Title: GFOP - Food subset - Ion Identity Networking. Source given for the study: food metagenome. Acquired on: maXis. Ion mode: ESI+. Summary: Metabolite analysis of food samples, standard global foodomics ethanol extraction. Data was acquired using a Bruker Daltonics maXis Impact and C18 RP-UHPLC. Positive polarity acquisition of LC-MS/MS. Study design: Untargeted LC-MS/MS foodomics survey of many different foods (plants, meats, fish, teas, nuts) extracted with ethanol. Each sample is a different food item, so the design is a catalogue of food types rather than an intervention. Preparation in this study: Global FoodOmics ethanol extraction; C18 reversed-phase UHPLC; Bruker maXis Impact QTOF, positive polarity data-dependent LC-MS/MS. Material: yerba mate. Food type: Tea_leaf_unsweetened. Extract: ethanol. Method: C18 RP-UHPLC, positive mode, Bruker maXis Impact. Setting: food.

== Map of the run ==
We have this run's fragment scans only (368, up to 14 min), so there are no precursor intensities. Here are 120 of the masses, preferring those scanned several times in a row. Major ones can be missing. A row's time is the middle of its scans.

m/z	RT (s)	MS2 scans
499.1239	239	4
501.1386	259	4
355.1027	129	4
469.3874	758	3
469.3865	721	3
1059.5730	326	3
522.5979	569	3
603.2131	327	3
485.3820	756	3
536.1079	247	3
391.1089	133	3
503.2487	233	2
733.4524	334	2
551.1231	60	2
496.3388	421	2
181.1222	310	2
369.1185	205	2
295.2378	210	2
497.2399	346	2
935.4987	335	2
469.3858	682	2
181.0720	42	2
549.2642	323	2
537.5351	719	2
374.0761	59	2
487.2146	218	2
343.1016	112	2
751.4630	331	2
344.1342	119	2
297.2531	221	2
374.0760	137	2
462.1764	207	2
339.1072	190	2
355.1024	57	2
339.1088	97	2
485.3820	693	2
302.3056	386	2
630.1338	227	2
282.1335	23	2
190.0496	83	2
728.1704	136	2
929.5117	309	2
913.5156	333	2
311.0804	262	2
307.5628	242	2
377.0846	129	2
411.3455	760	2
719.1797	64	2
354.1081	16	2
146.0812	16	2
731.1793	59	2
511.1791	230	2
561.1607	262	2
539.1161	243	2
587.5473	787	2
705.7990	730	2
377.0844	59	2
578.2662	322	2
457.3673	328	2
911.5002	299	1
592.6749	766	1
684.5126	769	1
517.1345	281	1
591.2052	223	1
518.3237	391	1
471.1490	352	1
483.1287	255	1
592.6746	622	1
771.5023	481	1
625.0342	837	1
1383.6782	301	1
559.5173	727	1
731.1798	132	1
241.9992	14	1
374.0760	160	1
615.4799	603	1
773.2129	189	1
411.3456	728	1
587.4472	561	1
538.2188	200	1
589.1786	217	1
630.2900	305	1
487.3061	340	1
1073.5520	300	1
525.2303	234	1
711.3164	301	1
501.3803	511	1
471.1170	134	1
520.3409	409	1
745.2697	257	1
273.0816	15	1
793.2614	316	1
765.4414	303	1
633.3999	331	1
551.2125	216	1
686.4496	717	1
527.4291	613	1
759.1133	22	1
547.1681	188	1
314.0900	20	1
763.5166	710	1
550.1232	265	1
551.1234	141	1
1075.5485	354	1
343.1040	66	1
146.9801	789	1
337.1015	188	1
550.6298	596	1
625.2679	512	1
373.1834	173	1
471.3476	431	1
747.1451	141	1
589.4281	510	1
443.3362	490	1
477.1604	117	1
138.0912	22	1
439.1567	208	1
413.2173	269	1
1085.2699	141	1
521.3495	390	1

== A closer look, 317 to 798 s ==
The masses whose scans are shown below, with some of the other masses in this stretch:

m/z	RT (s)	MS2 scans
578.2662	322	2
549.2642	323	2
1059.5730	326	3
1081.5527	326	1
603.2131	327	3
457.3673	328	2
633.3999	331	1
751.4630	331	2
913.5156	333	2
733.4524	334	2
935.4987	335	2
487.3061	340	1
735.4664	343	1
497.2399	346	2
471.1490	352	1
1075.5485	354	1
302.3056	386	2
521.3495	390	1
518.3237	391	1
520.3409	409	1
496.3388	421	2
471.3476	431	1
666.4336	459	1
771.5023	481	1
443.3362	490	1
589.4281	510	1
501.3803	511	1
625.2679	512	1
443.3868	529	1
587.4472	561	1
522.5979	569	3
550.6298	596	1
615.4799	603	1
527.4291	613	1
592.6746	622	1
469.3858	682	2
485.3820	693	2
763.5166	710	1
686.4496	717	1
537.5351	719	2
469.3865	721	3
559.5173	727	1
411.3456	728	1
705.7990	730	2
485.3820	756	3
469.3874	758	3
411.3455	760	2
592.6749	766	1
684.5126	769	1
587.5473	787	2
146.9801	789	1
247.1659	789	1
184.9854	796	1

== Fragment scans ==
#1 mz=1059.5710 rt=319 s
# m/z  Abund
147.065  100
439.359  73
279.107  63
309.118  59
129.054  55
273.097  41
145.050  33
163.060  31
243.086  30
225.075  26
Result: C53H87O21+; most likely C53H86O21 as [M+H]+. No structure assigned.
Assigned peaks: 439.359 = C30H47O2+; 309.118 = C12H21O9+; 279.107 = C11H19O8+; 273.097 = C12H17O7+; 243.086 = C11H15O6+; 225.075 = C11H13O5+; 163.060 = C6H11O5+; 147.065 = C6H11O4+; 145.050 = C6H9O4+; 129.054 = C6H9O3+
Ranked candidates for C53H86O21 [M+H]+: Pulchinenoside E2, CC1OC(OC2C(OC3CCC4(C)C(CCC5(C)C4CC=C4C6CC(C)(C)CCC6(C(=O)O)CCC45C)C3(C)C)OCC(O)C2O)C(O)C(OC2OC(CO)C(OC3OC(CO)C(O)C(O)C3O)C(O)C2O)C1O 0.12; CC1OC(OC2C(OC3C(OC4CCC5(C)C(CCC6(C)C5CC=C5C7CC(C)(C)CCC7(C(=O)OC7OC(CO)C(O)C(O)C7O)CCC56C)C4(C)C)OCC(O)C3O)OC(CO)C(O)C2O)C(O)C(O)C1O 0.06; other 0.82

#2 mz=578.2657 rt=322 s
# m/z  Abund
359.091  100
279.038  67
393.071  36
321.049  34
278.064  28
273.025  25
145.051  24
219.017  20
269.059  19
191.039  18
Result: No formula scored well. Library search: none.

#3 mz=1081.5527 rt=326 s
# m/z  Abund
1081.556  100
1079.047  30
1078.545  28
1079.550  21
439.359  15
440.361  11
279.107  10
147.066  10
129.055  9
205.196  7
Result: Elutes with scan 1, and the two masses fit one molecule, C53H86O21, as [M+H]+ there and [M+Na]+ here. The ion is then C53H86NaO21+.

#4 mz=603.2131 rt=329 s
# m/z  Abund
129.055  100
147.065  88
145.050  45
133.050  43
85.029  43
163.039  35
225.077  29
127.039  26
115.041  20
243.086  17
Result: The ion is C23H39O18+.
Assigned peaks: 243.086 = C11H15O6+; 147.065 = C6H11O4+; 145.050 = C6H9O4+; 133.050 = C5H9O4+; 129.055 = C6H9O3+; 127.039 = C6H7O3+; 85.029 = C4H5O2+

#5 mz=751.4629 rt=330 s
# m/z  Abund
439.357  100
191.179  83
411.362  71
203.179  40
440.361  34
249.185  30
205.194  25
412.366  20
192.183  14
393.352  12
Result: C41H67O12+; most likely C41H66O12 as [M+H]+. No structure assigned.
Assigned peaks: 439.357 = C30H47O2+; 411.362 = C29H47O+; 393.352 = C29H45+; 249.185 = C16H25O2+; 203.179 = C15H23+; 191.179 = C14H23+
Ranked candidates for C41H66O12 [M+H]+: Saponin PE, CC1(C)CCC2(C(=O)O)CCC3(C)C(=CCC4C5(C)CCC(OC6OCC(O)C(O)C6OC6OC(CO)C(O)C(O)C6O)C(C)(C)C5CCC43C)C2C1 0.15; CC1(C)CCC2(C(=O)OC3OC(COC4OCC(O)C(O)C4O)C(O)C(O)C3O)CCC3(C)C(=CCC4C5(C)CCC(O)C(C)(C)C5CCC43C)C2C1 0.04; CC1(C)CCC2(C(=O)O)CCC3(C)C(=CCC4C5(C)CCC(OC6OC(COC7OC(CO)C(O)C7O)C(O)C(O)C6O)C(C)(C)C5CCC43C)C2C1 0.03; Oleanolic acid 3-[glucosyl-(1->4)-xyloside], CC1(C)CCC2(C(=O)O)CCC3(C)C(=CCC4C5(C)CCC(OC6OCC(OC7OC(CO)C(O)C(O)C7O)C(O)C6O)C(C)(C)C5CCC43C)C2C1 0.03; other 0.75

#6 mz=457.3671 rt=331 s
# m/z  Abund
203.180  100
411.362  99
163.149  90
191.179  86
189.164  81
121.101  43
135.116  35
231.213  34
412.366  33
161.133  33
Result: Tentative: Oleanolic acid (C30H48O3, [M+H]+), CC1(C)CCC2(C(=O)O)CCC3(C)C(=CCC4C5(C)CCC(O)C(C)(C)C5CCC43C)C2C1, or a close isomer. Ambiguous: Ursolic acid (CC1CCC2(C(=O)O)CCC3(C)C(=CCC4C5(C)CCC(O)C(C)(C)C5CCC43C)C2C1C) fits too.
Assigned peaks: 411.362 = C29H47O+ (loss of CH2O2); 203.180 = C15H23+; 191.179 = C14H23+; 189.164 = C14H21+; 163.149 = C12H19+; 161.133 = C12H17+; 135.116 = C10H15+; 121.101 = C9H13+

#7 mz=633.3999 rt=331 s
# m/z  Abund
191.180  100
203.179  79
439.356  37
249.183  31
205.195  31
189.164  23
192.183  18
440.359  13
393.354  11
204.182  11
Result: Likely Calenduloside E, CC1(C)CCC2(C(=O)O)CCC3(C)C(=CCC4C5(C)CCC(OC6OC(C(=O)O)C(O)C(O)C6O)C(C)(C)C5CCC43C)C2C1 or a close isomer (C36H56O9, [M+H]+).
Assigned peaks: 439.356 = C30H47O2+; 205.195 = C15H25+; 203.179 = C15H23+; 191.180 = C14H23+; 189.164 = C14H21+

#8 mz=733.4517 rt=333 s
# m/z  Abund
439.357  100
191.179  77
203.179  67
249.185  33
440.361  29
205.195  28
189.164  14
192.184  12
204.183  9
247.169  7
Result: Appears at about the same time as scan 5, and together they fit one molecule, C41H66O12, as [M+H]+ there and [M+H-H2O]+ here. That would make the ion C41H65O11+.
Assigned peaks: 439.357 = C30H47O2+; 249.185 = C16H25O2+; 247.169 = C16H23O2+; 205.195 = C15H25+; 203.179 = C15H23+; 191.179 = C14H23+; 189.164 = C14H21+
Ranked candidates for C41H66O12 [M+H-H2O]+: Saponin PE, CC1(C)CCC2(C(=O)O)CCC3(C)C(=CCC4C5(C)CCC(OC6OCC(O)C(O)C6OC6OC(CO)C(O)C(O)C6O)C(C)(C)C5CCC43C)C2C1 0.08; Oleanolic acid 3-[glucosyl-(1->4)-xyloside], CC1(C)CCC2(C(=O)O)CCC3(C)C(=CCC4C5(C)CCC(OC6OCC(OC7OC(CO)C(O)C(O)C7O)C(O)C6O)C(C)(C)C5CCC43C)C2C1 0.03; CC1(C)CCC2(C(=O)OC3OC(CO)C(O)C(O)C3O)CCC3(C)C(=CCC4C5(C)CCC(OC6OCC(O)C(O)C6O)C(C)(C)C5CCC43C)C2C1 0.03; other 0.86

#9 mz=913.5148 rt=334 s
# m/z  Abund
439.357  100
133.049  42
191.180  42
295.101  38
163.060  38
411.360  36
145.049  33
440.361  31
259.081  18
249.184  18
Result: Tentatively CC1(C)CCC2(C(=O)O)CCC3(C)C(=CCC4C5(C)CCC(OC6OCC(O)C(OC7OC(CO)C(O)C(O)C7OC7OC(CO)C(O)C(O)C7O)C6O)C(C)(C)C5CCC43C)C2C1 or a related isomer (C47H76O17, [M+H]+). Class: Prenol lipids.
Assigned peaks: 439.357 = C30H47O2+; 259.081 = C11H15O7+; 191.180 = C14H23+; 163.060 = C6H11O5+; 145.049 = C6H9O4+; 133.049 = C5H9O4+

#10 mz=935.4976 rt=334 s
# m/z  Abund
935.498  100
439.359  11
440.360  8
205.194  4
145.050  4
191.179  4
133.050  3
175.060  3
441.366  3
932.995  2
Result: Appears at about the same time as scan 9, and together they fit one molecule, C47H76O17, as [M+H]+ there and [M+Na]+ here. Tentatively CC1(C)CCC2(C(=O)O)CCC3(C)C(=CCC4C5(C)CCC(OC6OCC(O)C(OC7OC(CO)C(O)C(O)C7OC7OC(CO)C(O)C(O)C7O)C6O)C(C)(C)C5CCC43C)C2C1 or a related isomer (C47H76O17, [M+Na]+). Another ion of the same compound would help confirm this.
Assigned peaks: 935.498 = C47H76NaO17+ precursor; 439.359 = C30H47O2+; 205.194 = C15H25+; 191.179 = C14H23+; 175.060 = C7H11O5+; 145.050 = C6H9O4+; 133.050 = C5H9O4+

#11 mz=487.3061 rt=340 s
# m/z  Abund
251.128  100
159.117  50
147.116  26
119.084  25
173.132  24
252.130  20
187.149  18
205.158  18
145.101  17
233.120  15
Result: Low-mass fragments fit 159.117 C12H15+, 145.101 C11H13+. No formula scored well. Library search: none.

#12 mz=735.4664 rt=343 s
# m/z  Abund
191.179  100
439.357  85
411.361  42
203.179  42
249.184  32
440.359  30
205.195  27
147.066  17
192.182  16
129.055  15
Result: Tentatively beta-Hederin, CC1OC(OC2C(OC3CCC4(C)C(CCC5(C)C4CC=C4C6CC(C)(C)CCC6(C(=O)O)CCC45C)C3(C)C)OCC(O)C2O)C(O)C(O)C1O or a related isomer (C41H66O11, [M+H]+). Class: Prenol lipids.
Assigned peaks: 439.357 = C30H47O2+; 411.361 = C29H47O+; 249.184 = C16H25O2+; 205.195 = C15H25+; 203.179 = C15H23+; 191.179 = C14H23+; 147.066 = C6H11O4+; 129.055 = C6H9O3+
Ranked candidates for C41H66O11 [M+H]+: beta-Hederin, CC1OC(OC2C(OC3CCC4(C)C(CCC5(C)C4CC=C4C6CC(C)(C)CCC6(C(=O)O)CCC45C)C3(C)C)OCC(O)C2O)C(O)C(O)C1O 0.22; CC1OC(OC2C(O)COC(OC3CCC4(C)C(CCC5(C)C4CC=C4C6CC(C)(C)CCC6(C(=O)O)CCC45C)C3(C)C)C2O)C(O)C(O)C1O 0.03; other 0.75

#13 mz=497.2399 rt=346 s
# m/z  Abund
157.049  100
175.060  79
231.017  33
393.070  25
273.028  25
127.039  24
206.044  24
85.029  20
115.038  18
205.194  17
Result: Low-mass fragments fit 127.039 C6H7O3+, 115.038 C5H7O3+. No formula scored well. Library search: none.

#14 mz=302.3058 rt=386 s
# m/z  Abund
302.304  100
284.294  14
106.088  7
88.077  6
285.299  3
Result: The ion is C18H40NO2+. This scan alone may not settle the call.

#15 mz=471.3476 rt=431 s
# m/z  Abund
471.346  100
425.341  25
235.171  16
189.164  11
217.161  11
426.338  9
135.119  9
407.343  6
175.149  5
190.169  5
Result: C30H47O4+; most likely C30H46O4 as [M+H]+. No structure assigned.

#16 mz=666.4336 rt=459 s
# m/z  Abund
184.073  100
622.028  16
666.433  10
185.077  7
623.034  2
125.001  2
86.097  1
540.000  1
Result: A weak lead: PC 25:1;O2, C33H64NO10P, [M+H]+.
Assigned peaks: 666.433 = C33H65NO10P+ precursor; 184.073 = C5H15NO4P+

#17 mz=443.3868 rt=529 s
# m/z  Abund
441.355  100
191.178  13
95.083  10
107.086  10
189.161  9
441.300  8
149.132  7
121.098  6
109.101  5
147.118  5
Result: Low-mass fragments fit 109.101 C8H13+, 107.086 C8H11+. No formula scored well. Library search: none.

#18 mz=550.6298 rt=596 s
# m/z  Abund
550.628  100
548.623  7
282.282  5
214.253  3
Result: Ion formula probably C38H80N+.

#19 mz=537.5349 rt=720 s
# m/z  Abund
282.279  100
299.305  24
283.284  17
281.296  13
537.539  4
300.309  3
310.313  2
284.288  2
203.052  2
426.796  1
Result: Tentatively N-[2-(hexadecanoylamino)ethyl]hexadecanamide, CCCCCCCCCCCCCCCC(=O)NCCNC(=O)CCCCCCCCCCCCCCC or a related isomer (C34H68N2O2, [M+H]+).
Assigned peaks: 537.539 = C34H69N2O2+ precursor; 299.305 = C18H39N2O+; 282.279 = C18H36NO+; 281.296 = C18H37N2+

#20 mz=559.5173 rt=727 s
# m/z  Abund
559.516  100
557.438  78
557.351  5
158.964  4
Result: The ion is C34H68N2NaO2+. Another ion of the same compound would help confirm this.

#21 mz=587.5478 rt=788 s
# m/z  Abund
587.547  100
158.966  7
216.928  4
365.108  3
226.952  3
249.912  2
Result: Likely inorganic or metal-containing ion.

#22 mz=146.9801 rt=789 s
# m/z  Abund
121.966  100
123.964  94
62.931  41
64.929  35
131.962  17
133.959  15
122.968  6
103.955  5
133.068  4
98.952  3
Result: Likely inorganic or metal-containing ion.

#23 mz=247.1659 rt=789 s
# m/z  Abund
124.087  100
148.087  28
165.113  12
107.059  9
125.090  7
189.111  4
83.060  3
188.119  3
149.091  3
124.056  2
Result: Ion formula probably C12H19N6+.
Assigned peaks: 165.113 = C8H13N4+ (loss of C4H6N2); 148.087 = C8H10N3+ (loss of C4H9N3); 124.087 = C6H10N3+

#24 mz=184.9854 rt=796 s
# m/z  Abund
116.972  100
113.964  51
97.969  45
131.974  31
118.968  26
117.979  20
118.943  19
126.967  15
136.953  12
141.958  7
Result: Likely inorganic or metal-containing ion. This scan alone may not settle the call.

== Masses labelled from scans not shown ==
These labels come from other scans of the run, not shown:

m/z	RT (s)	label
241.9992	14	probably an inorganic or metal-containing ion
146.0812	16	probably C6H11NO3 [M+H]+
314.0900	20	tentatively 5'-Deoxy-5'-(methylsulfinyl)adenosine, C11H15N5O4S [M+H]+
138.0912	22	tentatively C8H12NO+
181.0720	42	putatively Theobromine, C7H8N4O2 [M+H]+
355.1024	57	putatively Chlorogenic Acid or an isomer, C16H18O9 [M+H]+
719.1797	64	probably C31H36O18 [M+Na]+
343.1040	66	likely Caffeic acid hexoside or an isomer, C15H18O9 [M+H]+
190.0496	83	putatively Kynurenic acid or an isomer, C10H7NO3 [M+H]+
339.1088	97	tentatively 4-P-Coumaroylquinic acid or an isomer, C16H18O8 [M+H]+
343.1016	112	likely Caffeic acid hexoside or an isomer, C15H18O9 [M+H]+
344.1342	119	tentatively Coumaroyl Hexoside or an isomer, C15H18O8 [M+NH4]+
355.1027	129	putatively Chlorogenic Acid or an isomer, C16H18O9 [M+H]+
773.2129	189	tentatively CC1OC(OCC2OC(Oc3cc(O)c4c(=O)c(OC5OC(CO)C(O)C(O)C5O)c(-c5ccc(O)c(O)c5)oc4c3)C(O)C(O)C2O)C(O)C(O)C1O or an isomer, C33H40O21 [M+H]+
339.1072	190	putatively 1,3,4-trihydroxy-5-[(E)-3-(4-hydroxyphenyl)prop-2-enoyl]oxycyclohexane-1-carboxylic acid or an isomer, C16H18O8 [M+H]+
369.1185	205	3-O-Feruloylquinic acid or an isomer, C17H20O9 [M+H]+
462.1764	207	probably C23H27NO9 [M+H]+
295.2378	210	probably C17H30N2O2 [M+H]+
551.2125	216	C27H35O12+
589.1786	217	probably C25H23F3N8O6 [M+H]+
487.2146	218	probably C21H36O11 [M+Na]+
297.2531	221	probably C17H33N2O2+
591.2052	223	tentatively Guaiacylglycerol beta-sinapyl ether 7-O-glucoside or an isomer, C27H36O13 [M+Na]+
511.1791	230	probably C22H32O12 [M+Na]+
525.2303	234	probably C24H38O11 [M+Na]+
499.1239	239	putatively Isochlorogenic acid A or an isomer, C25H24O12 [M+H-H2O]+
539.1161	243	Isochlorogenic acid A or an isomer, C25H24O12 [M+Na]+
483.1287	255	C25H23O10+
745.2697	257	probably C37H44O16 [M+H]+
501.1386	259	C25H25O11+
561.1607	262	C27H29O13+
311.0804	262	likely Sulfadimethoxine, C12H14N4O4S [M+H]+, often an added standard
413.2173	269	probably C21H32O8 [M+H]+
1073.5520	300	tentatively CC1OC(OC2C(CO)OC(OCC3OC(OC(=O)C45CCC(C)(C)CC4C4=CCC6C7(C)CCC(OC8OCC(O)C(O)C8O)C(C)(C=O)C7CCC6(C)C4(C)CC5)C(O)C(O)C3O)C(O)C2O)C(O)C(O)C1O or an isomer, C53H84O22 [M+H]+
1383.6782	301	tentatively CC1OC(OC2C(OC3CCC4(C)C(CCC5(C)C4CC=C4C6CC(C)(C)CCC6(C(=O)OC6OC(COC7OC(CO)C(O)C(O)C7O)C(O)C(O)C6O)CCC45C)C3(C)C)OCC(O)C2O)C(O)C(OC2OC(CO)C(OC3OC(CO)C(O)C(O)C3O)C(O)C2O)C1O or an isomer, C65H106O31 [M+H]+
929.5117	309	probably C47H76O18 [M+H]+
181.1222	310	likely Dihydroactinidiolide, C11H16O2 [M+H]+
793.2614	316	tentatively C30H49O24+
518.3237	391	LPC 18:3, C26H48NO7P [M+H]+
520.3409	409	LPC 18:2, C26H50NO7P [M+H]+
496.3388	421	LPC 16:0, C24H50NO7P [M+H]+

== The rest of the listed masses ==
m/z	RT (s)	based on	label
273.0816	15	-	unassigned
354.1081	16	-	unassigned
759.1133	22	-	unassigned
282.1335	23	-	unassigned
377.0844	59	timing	probably [M+Na]+ of the molecule that gives 355.1024 (putatively Chlorogenic Acid or an isomer)
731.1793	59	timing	probably [2M+Na]+ of the molecule that gives 355.1024 (putatively Chlorogenic Acid or an isomer)
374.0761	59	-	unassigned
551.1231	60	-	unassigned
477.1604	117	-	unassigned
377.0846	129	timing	probably [M+Na]+ of the molecule that gives 355.1027 (putatively Chlorogenic Acid or an isomer)
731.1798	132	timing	probably [2M+Na]+ of the molecule that gives 355.1027 (putatively Chlorogenic Acid or an isomer)
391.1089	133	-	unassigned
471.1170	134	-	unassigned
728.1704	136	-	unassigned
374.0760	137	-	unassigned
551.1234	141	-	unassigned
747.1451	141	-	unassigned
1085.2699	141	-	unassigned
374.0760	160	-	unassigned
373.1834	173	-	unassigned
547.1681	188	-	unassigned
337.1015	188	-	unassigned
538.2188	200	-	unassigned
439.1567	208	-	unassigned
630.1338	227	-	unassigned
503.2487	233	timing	probably [M+H]+ of the molecule that gives 525.2303 (C24H38O11)
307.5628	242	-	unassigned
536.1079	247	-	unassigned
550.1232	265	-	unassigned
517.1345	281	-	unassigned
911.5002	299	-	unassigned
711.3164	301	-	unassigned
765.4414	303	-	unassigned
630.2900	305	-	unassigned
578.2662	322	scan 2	unassigned
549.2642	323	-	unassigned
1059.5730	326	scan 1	probably C53H86O21 [M+H]+
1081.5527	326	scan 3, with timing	probably [M+Na]+ of the molecule that gives 1059.5730 (C53H86O21)
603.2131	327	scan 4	C23H39O18+
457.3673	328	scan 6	tentatively Oleanolic acid or an isomer, C30H48O3 [M+H]+
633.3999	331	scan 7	likely Calenduloside E or an isomer, C36H56O9 [M+H]+
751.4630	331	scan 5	probably C41H66O12 [M+H]+
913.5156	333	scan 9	tentatively CC1(C)CCC2(C(=O)O)CCC3(C)C(=CCC4C5(C)CCC(OC6OCC(O)C(OC7OC(CO)C(O)C(O)C7OC7OC(CO)C(O)C(O)C7O)C6O)C(C)(C)C5CCC43C)C2C1 or an isomer, C47H76O17 [M+H]+
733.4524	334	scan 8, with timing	probably [M+H-H2O]+ of the molecule that gives 751.4630 (C41H66O12)
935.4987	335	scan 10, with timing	probably [M+Na]+ of the molecule that gives 913.5156 (C47H76O17)
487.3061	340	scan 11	unassigned
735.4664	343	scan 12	tentatively beta-Hederin or an isomer, C41H66O11 [M+H]+
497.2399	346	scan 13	unassigned
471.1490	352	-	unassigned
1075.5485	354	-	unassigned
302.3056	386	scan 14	probably C18H40NO2+
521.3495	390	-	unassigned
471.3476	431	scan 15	probably C30H46O4 [M+H]+
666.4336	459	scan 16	tentatively PC 25:1;O2, C33H64NO10P [M+H]+
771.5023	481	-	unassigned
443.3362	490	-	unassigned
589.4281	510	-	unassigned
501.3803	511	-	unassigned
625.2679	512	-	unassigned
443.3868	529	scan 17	unassigned
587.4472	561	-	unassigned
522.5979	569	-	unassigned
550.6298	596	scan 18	tentatively C38H80N+
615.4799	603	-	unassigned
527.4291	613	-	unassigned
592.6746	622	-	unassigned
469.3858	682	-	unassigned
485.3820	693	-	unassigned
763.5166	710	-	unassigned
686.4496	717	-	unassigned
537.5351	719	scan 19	tentatively N-[2-(hexadecanoylamino)ethyl]hexadecanamide or an isomer, C34H68N2O2 [M+H]+, usually a lab contaminant
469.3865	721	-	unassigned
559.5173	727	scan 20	probably C34H68N2NaO2+
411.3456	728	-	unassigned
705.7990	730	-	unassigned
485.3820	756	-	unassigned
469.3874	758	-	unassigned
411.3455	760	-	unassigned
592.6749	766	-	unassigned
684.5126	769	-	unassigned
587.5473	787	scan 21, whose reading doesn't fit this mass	unassigned
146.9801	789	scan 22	probably an inorganic or metal-containing ion
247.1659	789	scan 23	tentatively C12H19N6+
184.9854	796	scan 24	probably an inorganic or metal-containing ion
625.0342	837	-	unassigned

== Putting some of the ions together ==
- At 57 s, 3 masses probably come from one molecule, putatively Chlorogenic Acid or an isomer (C16H18O9): 355.1024 [M+H]+, 377.0844 [M+Na]+ and 731.1793 [2M+Na]+.
- At 129 s, 3 masses probably come from one molecule, putatively Chlorogenic Acid or an isomer (C16H18O9): 355.1027 [M+H]+, 377.0846 [M+Na]+ and 731.1798 [2M+Na]+.
- At 234 s, 2 masses probably come from one molecule, C24H38O11: 525.2303 [M+Na]+ and 503.2487 [M+H]+.
- At 326 s, 2 masses probably come from one molecule, C53H86O21: 1059.5730 [M+H]+ and 1081.5527 [M+Na]+.
- At 331 s, 2 masses probably come from one molecule, C41H66O12: 751.4630 [M+H]+ and 733.4524 [M+H-H2O]+.
- At 333 s, 2 masses probably come from one molecule, tentatively CC1(C)CCC2(C(=O)O)CCC3(C)C(=CCC4C5(C)CCC(OC6OCC(O)C(OC7OC(CO)C(O)C(O)C7OC7OC(CO)C(O)C(O)C7O)C6O)C(C)(C)C5CCC43C)C2C1 or an isomer (C47H76O17): 913.5156 [M+H]+ and 935.4987 [M+Na]+.